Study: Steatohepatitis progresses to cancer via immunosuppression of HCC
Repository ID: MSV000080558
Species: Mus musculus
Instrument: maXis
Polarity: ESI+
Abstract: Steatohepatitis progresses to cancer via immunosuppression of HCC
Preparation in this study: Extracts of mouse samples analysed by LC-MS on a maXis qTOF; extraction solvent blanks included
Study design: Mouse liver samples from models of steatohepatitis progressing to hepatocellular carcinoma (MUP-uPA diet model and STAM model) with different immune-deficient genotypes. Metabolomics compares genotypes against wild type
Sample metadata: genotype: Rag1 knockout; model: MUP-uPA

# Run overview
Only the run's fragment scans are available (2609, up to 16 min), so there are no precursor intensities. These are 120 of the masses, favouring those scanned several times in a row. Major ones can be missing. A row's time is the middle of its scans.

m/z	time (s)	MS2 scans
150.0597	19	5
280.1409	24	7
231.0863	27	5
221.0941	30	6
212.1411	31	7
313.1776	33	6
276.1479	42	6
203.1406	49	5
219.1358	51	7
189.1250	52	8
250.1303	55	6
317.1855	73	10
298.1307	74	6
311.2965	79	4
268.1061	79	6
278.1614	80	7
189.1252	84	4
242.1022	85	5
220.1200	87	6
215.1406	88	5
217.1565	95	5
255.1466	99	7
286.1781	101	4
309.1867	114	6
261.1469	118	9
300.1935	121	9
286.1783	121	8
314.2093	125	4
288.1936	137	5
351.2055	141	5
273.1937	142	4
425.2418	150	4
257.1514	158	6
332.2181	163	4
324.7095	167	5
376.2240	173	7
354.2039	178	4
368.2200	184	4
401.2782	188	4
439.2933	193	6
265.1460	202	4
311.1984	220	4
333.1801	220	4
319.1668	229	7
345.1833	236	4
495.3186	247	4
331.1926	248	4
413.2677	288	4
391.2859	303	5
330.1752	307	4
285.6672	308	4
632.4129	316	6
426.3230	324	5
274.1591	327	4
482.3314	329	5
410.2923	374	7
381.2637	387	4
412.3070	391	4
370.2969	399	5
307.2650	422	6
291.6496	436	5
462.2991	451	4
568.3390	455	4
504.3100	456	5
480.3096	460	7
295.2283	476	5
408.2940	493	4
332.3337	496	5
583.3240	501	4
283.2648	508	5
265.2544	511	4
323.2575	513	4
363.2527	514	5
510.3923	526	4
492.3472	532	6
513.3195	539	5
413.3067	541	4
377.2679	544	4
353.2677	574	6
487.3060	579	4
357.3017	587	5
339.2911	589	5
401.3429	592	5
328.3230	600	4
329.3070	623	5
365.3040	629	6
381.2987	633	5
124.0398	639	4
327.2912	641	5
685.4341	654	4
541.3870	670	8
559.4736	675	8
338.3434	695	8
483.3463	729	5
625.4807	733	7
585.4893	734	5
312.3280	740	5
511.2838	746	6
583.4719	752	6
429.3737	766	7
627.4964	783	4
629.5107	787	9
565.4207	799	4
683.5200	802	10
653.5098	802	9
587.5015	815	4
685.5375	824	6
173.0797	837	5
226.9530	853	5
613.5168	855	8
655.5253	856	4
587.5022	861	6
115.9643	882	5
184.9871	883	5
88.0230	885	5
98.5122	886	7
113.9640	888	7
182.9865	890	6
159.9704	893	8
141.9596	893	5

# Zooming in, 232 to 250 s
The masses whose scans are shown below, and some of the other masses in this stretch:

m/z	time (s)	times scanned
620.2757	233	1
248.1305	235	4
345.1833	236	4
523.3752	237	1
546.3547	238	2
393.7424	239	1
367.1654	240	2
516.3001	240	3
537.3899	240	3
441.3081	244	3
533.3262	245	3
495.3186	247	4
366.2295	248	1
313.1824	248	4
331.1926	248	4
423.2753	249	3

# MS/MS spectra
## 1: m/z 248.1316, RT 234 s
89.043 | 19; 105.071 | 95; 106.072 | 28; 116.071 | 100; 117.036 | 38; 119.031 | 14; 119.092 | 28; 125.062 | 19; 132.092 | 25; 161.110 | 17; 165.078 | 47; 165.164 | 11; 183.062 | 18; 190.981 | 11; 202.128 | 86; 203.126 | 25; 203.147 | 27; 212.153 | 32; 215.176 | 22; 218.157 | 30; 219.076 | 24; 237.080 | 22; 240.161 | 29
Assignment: Best ion formula, uncertain: C14H18NO3+. A better scan would help confirm this.

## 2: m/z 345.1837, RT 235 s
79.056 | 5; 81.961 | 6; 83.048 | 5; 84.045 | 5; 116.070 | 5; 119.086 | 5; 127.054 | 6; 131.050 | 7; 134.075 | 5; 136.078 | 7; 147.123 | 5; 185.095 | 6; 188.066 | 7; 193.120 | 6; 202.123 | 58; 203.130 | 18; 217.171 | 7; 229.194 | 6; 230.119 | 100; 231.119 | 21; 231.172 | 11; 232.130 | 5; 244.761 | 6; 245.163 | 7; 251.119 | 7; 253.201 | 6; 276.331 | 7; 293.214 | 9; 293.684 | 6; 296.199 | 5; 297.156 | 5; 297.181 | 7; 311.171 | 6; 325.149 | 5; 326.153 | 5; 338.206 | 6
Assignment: Ion C19H25N2O4+, likely [M+H]+ of C19H24N2O4; structure open. A better scan would help confirm this.
Peaks:
- 79.056: C6H7+
- 83.048: C5H7O+
- 84.045: C4H6NO+
- 116.070: C5H10NO2+
- 119.086: C9H11+
- 127.054: C10H7+
- 131.050: C9H7O+
- 136.078: C8H10NO+
- 193.120: C7H17N2O4+ (C12H8 lost)
- 202.123: C13H16NO+ (C6H9NO3 lost)
- 203.130: C10H19O4+ (C9H6N2 lost)
- 217.171: C14H21N2+ (C5H4O4 lost)
- 229.194: C17H25+ (C2N2O4 lost)
- 230.119: C14H16NO2+ (C5H9NO2 lost)
- 231.119: C18H15+
- 251.119: C16H15N2O+

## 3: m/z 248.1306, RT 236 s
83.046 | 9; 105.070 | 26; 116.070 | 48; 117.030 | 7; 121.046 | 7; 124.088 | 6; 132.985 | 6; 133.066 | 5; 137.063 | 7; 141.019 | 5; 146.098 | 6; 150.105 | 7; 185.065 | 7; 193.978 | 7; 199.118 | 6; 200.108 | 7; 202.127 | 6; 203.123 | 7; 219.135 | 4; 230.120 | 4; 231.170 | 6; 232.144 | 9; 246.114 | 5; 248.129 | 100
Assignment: Ion C14H18NO3+, likely [M+H]+ of C14H17NO3; structure open. Likely class: Carboxylic acids and derivatives.
Peaks:
- 105.070: C8H9+ (C6H9NO3 lost)
- 116.070: C5H10NO2+ (C9H8O lost)
- 133.066: C9H9O+ (C5H9NO2 lost)
- 146.098: C10H12N+ (C4H6O3 lost)
- 200.108: C13H14NO+ (CH4O2 lost)
- 230.120: C14H16NO2+ (H2O lost)
- 248.129: C14H18NO3+ (precursor)

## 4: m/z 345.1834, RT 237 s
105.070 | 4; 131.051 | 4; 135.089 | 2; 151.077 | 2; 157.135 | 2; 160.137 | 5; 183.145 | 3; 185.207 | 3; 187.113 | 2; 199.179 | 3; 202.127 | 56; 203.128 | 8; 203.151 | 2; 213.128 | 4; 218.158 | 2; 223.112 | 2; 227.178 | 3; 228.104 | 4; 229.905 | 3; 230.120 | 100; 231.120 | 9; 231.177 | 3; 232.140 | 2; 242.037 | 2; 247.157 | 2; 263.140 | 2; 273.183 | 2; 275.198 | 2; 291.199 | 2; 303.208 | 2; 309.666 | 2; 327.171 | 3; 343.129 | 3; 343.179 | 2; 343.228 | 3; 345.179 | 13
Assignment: Ion C19H25N2O4+, likely [M+H]+ of C19H24N2O4; structure open.
Chance of each structure for C19H24N2O4 [M+H]+:
- 16% CC(C)C(NC(=O)C=Cc1ccccc1)C(=O)N1CCCC1C(=O)O
- 7% O=C(O)C1CCCN1C(=O)C1CCCN1C(=O)CCc1ccccc1 (in silico)
- 77% something else
Peaks:
- 105.070: C8H9+
- 131.051: C9H7O+
- 228.104: C14H14NO2+ (C5H11NO2 lost)
- 230.120: C14H16NO2+ (C5H9NO2 lost)
- 345.179: C19H25N2O4+ (precursor)

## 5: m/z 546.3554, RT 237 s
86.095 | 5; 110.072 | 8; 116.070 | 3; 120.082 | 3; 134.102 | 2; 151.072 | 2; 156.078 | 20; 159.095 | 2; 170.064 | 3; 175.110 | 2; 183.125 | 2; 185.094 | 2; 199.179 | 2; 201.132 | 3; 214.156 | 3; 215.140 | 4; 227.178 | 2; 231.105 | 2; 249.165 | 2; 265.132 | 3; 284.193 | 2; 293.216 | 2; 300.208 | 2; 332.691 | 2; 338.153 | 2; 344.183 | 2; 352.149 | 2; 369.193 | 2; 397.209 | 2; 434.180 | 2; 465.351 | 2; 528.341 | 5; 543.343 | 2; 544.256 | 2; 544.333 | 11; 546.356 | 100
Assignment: [M+H]+ of C30H47N3O6; best candidate, uncertain: CC(CCC(=O)O)C1CCC2C3C(O)CC4CC(NC(Cc5cnc[nH]5)C(=O)O)CCC4(C)C3CC(O)C12C. Likely class: Steroids and steroid derivatives. A better scan would help confirm this.
Chance of each structure for C30H47N3O6 [M+H]+:
- 51% CC(CCC(=O)O)C1CCC2C3C(O)CC4CC(NC(Cc5cnc[nH]5)C(=O)O)CCC4(C)C3CC(O)C12C
- 3% His-CA, CC(CCC(=O)NC(Cc1cnc[nH]1)C(=O)O)C1CCC2C3C(O)CC4CC(O)CCC4(C)C3CC(O)C12C
- 46% something else
Peaks:
- 86.095: C5H12N+
- 110.072: C5H8N3+
- 116.070: C5H10NO2+
- 120.082: C8H10N+
- 151.072: C4H11N2O4+
- 156.078: C6H10N3O2+
- 175.110: C7H15N2O3+
- 185.094: C8H13N2O3+
- 199.179: C11H23N2O+
- 214.156: C10H20N3O2+
- 215.140: C10H19N2O3+
- 231.105: C14H15O3+
- 249.165: C19H21+
- 300.208: C18H26N3O+
- 344.183: C15H26N3O6+
- 352.149: C16H22N3O6+ (C14H26 lost)
- 528.341: C30H46N3O5+ (H2O lost)
- 546.356: C30H48N3O6+ (precursor)

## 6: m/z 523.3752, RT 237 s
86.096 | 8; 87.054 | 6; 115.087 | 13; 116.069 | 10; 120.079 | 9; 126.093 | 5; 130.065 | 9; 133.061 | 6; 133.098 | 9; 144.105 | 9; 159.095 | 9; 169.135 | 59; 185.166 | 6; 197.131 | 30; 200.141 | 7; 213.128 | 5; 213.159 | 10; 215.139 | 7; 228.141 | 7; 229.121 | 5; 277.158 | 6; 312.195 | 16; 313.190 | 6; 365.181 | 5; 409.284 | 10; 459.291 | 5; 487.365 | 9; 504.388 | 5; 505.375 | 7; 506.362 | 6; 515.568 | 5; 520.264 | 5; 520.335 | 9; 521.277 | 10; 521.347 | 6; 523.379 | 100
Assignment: Fragments with one fitting formula: 116.069 C5H10NO2+, 115.087 C5H11N2O+, 86.096 C5H12N+.

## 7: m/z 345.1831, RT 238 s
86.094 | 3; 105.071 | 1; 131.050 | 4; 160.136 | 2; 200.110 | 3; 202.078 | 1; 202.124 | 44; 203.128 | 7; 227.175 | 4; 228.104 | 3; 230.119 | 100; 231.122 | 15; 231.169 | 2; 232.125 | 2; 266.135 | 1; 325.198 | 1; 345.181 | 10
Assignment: Ion C19H25N2O4+, likely [M+H]+ of C19H24N2O4; structure open.
Chance of each structure for C19H24N2O4 [M+H]+:
- 16% CC(C)C(NC(=O)C=Cc1ccccc1)C(=O)N1CCCC1C(=O)O
- 7% O=C(O)C1CCCN1C(=O)C1CCCN1C(=O)CCc1ccccc1 (in silico)
- 77% something else
Peaks:
- 202.124: C13H16NO+ (C6H9NO3 lost)
- 230.119: C14H16NO2+ (C5H9NO2 lost)
- 345.181: C19H25N2O4+ (precursor)

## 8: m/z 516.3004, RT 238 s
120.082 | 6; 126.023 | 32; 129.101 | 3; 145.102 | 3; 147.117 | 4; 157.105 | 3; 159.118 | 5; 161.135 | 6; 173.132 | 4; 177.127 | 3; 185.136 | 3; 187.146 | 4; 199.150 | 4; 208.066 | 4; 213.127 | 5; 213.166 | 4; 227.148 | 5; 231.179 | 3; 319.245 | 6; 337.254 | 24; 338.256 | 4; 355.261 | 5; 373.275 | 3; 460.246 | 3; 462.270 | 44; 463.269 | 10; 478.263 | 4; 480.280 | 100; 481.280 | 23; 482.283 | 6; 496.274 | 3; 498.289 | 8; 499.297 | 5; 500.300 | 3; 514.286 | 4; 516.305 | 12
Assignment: [M+H]+ of C26H45NO7S; best candidate, uncertain: taurohyocholic acid, CC(CCC(=O)NCCS(=O)(=O)O)C1CCC2C3C(O)C(O)C4CC(O)CCC4(C)C3CCC12C. Likely class: Steroids and steroid derivatives.
Chance of each structure for C26H45NO7S [M+H]+:
- 55% taurohyocholic acid, CC(CCC(=O)NCCS(=O)(=O)O)C1CCC2C3C(O)C(O)C4CC(O)CCC4(C)C3CCC12C
- 7% CC(CCC(=O)NCCS(=O)(=O)O)C1CCC2C3CC(O)C4CC(O)CCC4(C)C3CC(O)C12C
- 5% CC(CCC(=O)NCCS(=O)(=O)O)C1CCC2C3(O)CCC4CC(O)CCC4(C)C3CC(O)C12C
- 33% something else
Peaks:
- 120.082: C8H10N+
- 126.023: C2H8NO3S+
- 147.117: C11H15+
- 159.118: C12H15+
- 173.132: C13H17+
- 208.066: C7H14NO4S+
- 213.127: C15H17O+
- 227.148: C13H23OS+
- 355.261: C24H35O2+
- 462.270: C26H40NO4S+ (3 H2O lost)
- 480.280: C26H42NO5S+ (2 H2O lost)
- 498.289: C26H44NO6S+ (H2O lost)
- 516.305: C26H46NO7S+ (precursor)

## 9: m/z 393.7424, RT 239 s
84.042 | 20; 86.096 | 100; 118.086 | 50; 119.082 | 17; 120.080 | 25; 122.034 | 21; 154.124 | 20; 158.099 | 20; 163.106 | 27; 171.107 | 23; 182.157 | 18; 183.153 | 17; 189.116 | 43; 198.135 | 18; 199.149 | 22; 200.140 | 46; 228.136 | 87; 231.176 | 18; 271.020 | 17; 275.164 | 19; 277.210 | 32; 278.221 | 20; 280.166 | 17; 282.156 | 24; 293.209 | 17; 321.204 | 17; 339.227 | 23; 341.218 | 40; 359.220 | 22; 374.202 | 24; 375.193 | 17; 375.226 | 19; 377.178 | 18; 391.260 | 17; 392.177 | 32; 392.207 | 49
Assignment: Fragments with one fitting formula: 118.086 C5H12NO2+, 86.096 C5H12N+. Often a marker: 86.096 (leucine or isoleucine immonium); isomers are possible.

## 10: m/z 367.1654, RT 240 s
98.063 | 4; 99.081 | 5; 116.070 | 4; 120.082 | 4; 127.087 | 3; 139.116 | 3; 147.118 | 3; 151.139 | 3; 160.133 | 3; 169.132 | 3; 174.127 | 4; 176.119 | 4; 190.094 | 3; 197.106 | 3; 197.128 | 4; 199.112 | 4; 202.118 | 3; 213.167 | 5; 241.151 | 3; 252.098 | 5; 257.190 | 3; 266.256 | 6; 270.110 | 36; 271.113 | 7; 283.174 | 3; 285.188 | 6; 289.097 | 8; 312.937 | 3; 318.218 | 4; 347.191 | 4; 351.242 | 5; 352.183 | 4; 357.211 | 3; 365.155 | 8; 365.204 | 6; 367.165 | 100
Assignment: Elutes with scan 2, and together they fit one molecule, C19H24N2O4, as [M+H]+ there and [M+Na]+ here. So this ion is probably C19H24N2NaO4+.
Peaks:
- 99.081: C6H11O+
- 116.070: C5H10NO2+
- 120.082: C8H10N+
- 127.087: C6H11N2O+
- 147.118: C11H15+
- 160.133: C8H18NO2+
- 169.132: C7H18N2NaO+ (C12H6O3 lost)
- 197.106: C11H14N2Na+ (C8H10O4 lost)
- 213.167: C16H21+ (C3H3N2NaO4 lost)
- 252.098: C14H15NNaO2+ (C5H9NO2 lost)
- 270.110: C14H17NNaO3+ (C5H7NO lost)
- 367.165: C19H24N2NaO4+ (precursor)

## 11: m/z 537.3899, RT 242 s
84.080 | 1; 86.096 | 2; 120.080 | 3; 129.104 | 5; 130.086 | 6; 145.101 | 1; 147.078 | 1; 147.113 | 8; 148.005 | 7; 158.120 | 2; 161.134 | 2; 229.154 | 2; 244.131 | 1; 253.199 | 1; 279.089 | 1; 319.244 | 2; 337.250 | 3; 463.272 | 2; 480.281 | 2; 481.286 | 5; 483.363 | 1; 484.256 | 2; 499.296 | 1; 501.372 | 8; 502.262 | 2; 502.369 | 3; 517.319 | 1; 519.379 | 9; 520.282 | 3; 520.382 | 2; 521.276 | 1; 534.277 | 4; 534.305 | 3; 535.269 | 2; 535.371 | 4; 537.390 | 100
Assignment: Ion C30H53N2O6+, likely [M+H]+ of C30H52N2O6; structure open. Likely class: Steroids and steroid derivatives. A better scan would help confirm this.
Peaks:
- 84.080: C5H10N+
- 86.096: C5H12N+
- 120.080: C8H10N+
- 129.104: C6H13N2O+
- 130.086: C6H12NO2+
- 145.101: C11H13+
- 147.078: C5H11N2O3+
- 147.113: C6H15N2O2+
- 158.120: C8H16NO2+
- 161.134: C12H17+
- 229.154: C11H21N2O3+
- 253.199: C19H25+
- 279.089: C14H15O6+
- 337.250: C19H33N2O3+
- 483.363: C30H47N2O3+ (3 H2O lost)
- 501.372: C30H49N2O4+ (2 H2O lost)
- 519.379: C30H51N2O5+ (H2O lost)
- 537.390: C30H53N2O6+ (precursor)

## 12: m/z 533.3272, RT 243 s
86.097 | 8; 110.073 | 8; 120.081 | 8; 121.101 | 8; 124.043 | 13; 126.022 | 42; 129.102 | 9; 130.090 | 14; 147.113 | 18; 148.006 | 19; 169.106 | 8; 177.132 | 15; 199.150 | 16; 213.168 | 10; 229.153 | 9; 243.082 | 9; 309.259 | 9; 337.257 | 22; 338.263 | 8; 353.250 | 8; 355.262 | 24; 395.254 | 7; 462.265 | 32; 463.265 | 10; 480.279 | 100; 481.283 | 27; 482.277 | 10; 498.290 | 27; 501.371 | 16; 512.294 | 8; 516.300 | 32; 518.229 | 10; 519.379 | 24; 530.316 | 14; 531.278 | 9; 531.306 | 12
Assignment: Elutes with scan 8, and together they fit one molecule, C26H45NO7S, as [M+H]+ there and [M+NH4]+ here. That would make the ion C26H49N2O7S+.
Chance of each structure for C26H45NO7S [M+NH4]+:
- 8% taurohyocholic acid, CC(CCC(=O)NCCS(=O)(=O)O)C1CCC2C3C(O)C(O)C4CC(O)CCC4(C)C3CCC12C
- 3% CC(CCC(=O)NCCS(=O)(=O)O)C1CCC2C3(O)CCC4CC(O)CCC4(C)C3CC(O)C12C
- 89% something else
Peaks:
- 86.097: C5H12N+
- 120.081: C8H10N+
- 121.101: C9H13+
- 124.043: C3H10NO2S+
- 126.022: C2H8NO3S+
- 129.102: C6H13N2O+
- 147.113: C6H15N2O2+
- 148.006: C4H6NO3S+
- 169.106: C10H17S+
- 177.132: C9H21OS+
- 199.150: C15H19+
- 213.168: C13H25S+
- 395.254: C21H35N2O5+
- 462.265: C26H40NO4S+
- 480.279: C26H42NO5S+ (2 H2O + NH3 lost)
- 498.290: C26H44NO6S+ (H2O + NH3 lost)
- 516.300: C26H46NO7S+ (NH3 lost)

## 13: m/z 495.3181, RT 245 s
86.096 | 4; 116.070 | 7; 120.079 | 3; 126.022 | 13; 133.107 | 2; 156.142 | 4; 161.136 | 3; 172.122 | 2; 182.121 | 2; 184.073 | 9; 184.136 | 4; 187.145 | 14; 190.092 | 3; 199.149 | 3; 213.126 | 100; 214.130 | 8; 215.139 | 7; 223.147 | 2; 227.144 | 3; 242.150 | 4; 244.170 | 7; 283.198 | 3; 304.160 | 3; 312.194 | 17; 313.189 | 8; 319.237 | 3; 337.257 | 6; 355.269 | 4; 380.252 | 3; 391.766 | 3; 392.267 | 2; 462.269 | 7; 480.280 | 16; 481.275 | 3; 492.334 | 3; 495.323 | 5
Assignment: Best ion formula, uncertain: C25H43N4O6+.
Peaks:
- 86.096: C5H12N+
- 184.136: C10H18NO2+
- 187.145: C9H19N2O2+
- 213.126: C10H17N2O3+
- 215.139: C10H19N2O3+
- 312.194: C15H26N3O4+ (C10H17NO2 lost)
- 313.189: C14H25N4O4+ (C11H18O2 lost)
- 495.323: C25H43N4O6+ (precursor)

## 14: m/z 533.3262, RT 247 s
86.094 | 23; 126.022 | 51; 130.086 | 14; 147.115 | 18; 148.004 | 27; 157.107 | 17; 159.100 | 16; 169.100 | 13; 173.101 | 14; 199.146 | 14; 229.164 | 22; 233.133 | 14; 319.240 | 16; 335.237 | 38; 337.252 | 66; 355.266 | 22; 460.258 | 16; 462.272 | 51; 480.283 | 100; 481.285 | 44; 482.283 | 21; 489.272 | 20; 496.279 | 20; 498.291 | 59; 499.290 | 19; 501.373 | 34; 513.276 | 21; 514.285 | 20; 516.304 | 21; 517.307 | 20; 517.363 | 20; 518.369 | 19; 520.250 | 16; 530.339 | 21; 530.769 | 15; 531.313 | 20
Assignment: Elutes with scan 8, and together they fit one molecule, C26H45NO7S, as [M+H]+ there and [M+NH4]+ here. Going by this scan only: Tentatively Taurocholic acid, CC(CCC(=O)NCCS(=O)(=O)O)C1CCC2C3C(O)CC4CC(O)CCC4(C)C3CC(O)C12C or a related isomer (C26H45NO7S, [M+NH4]+).
Peaks:
- 126.022: C2H8NO3S+
- 130.086: C6H12NO2+
- 147.115: C6H15N2O2+
- 157.107: C9H17S+
- 169.100: C8H13N2O2+
- 173.101: C9H17OS+
- 199.146: C10H19N2O2+
- 229.164: C13H25OS+
- 462.272: C26H40NO4S+
- 480.283: C26H42NO5S+ (2 H2O + NH3 lost)
- 498.291: C26H44NO6S+ (H2O + NH3 lost)
- 499.290: C25H43N2O6S+
- 516.304: C26H46NO7S+ (NH3 lost)

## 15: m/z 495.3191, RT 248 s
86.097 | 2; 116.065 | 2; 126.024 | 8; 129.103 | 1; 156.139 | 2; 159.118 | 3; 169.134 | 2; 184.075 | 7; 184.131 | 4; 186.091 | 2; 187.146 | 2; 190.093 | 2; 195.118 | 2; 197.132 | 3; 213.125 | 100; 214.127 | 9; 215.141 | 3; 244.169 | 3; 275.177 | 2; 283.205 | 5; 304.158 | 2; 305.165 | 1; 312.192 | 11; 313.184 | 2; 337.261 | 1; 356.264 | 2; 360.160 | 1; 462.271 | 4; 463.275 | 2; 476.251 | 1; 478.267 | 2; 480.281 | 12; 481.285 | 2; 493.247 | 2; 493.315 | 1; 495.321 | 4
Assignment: Best ion formula, uncertain: C25H43N4O6+.
Peaks:
- 213.125: C10H17N2O3+
- 312.192: C15H26N3O4+ (C10H17NO2 lost)
- 495.321: C25H43N4O6+ (precursor)

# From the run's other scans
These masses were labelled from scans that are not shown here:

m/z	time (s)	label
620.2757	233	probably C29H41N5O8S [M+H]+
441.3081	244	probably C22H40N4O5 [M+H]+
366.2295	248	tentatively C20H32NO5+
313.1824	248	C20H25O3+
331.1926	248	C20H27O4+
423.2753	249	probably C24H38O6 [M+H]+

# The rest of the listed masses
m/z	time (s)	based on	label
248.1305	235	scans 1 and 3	probably C14H17NO3 [M+H]+
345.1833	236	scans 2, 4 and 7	probably C19H24N2O4 [M+H]+
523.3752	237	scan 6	unknown
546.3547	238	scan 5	tentatively CC(CCC(=O)O)C1CCC2C3C(O)CC4CC(NC(Cc5cnc[nH]5)C(=O)O)CCC4(C)C3CC(O)C12C, C30H47N3O6 [M+H]+
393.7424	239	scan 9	unknown
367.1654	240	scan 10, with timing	probably [M+Na]+ of the molecule that gives 345.1833 (C19H24N2O4)
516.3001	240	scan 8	tentatively taurohyocholic acid, C26H45NO7S [M+H]+
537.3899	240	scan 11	probably C30H52N2O6 [M+H]+
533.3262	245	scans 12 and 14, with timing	tentatively Taurocholic acid or an isomer, C26H45NO7S [M+NH4]+, though it may just be [M+NH4]+ of the molecule that gives 516.3001 (tentatively taurohyocholic acid)
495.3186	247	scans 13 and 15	tentatively C25H43N4O6+

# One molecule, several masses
- At 236 s, 2 masses probably come from one molecule, C19H24N2O4: 345.1833 [M+H]+ and 367.1654 [M+Na]+.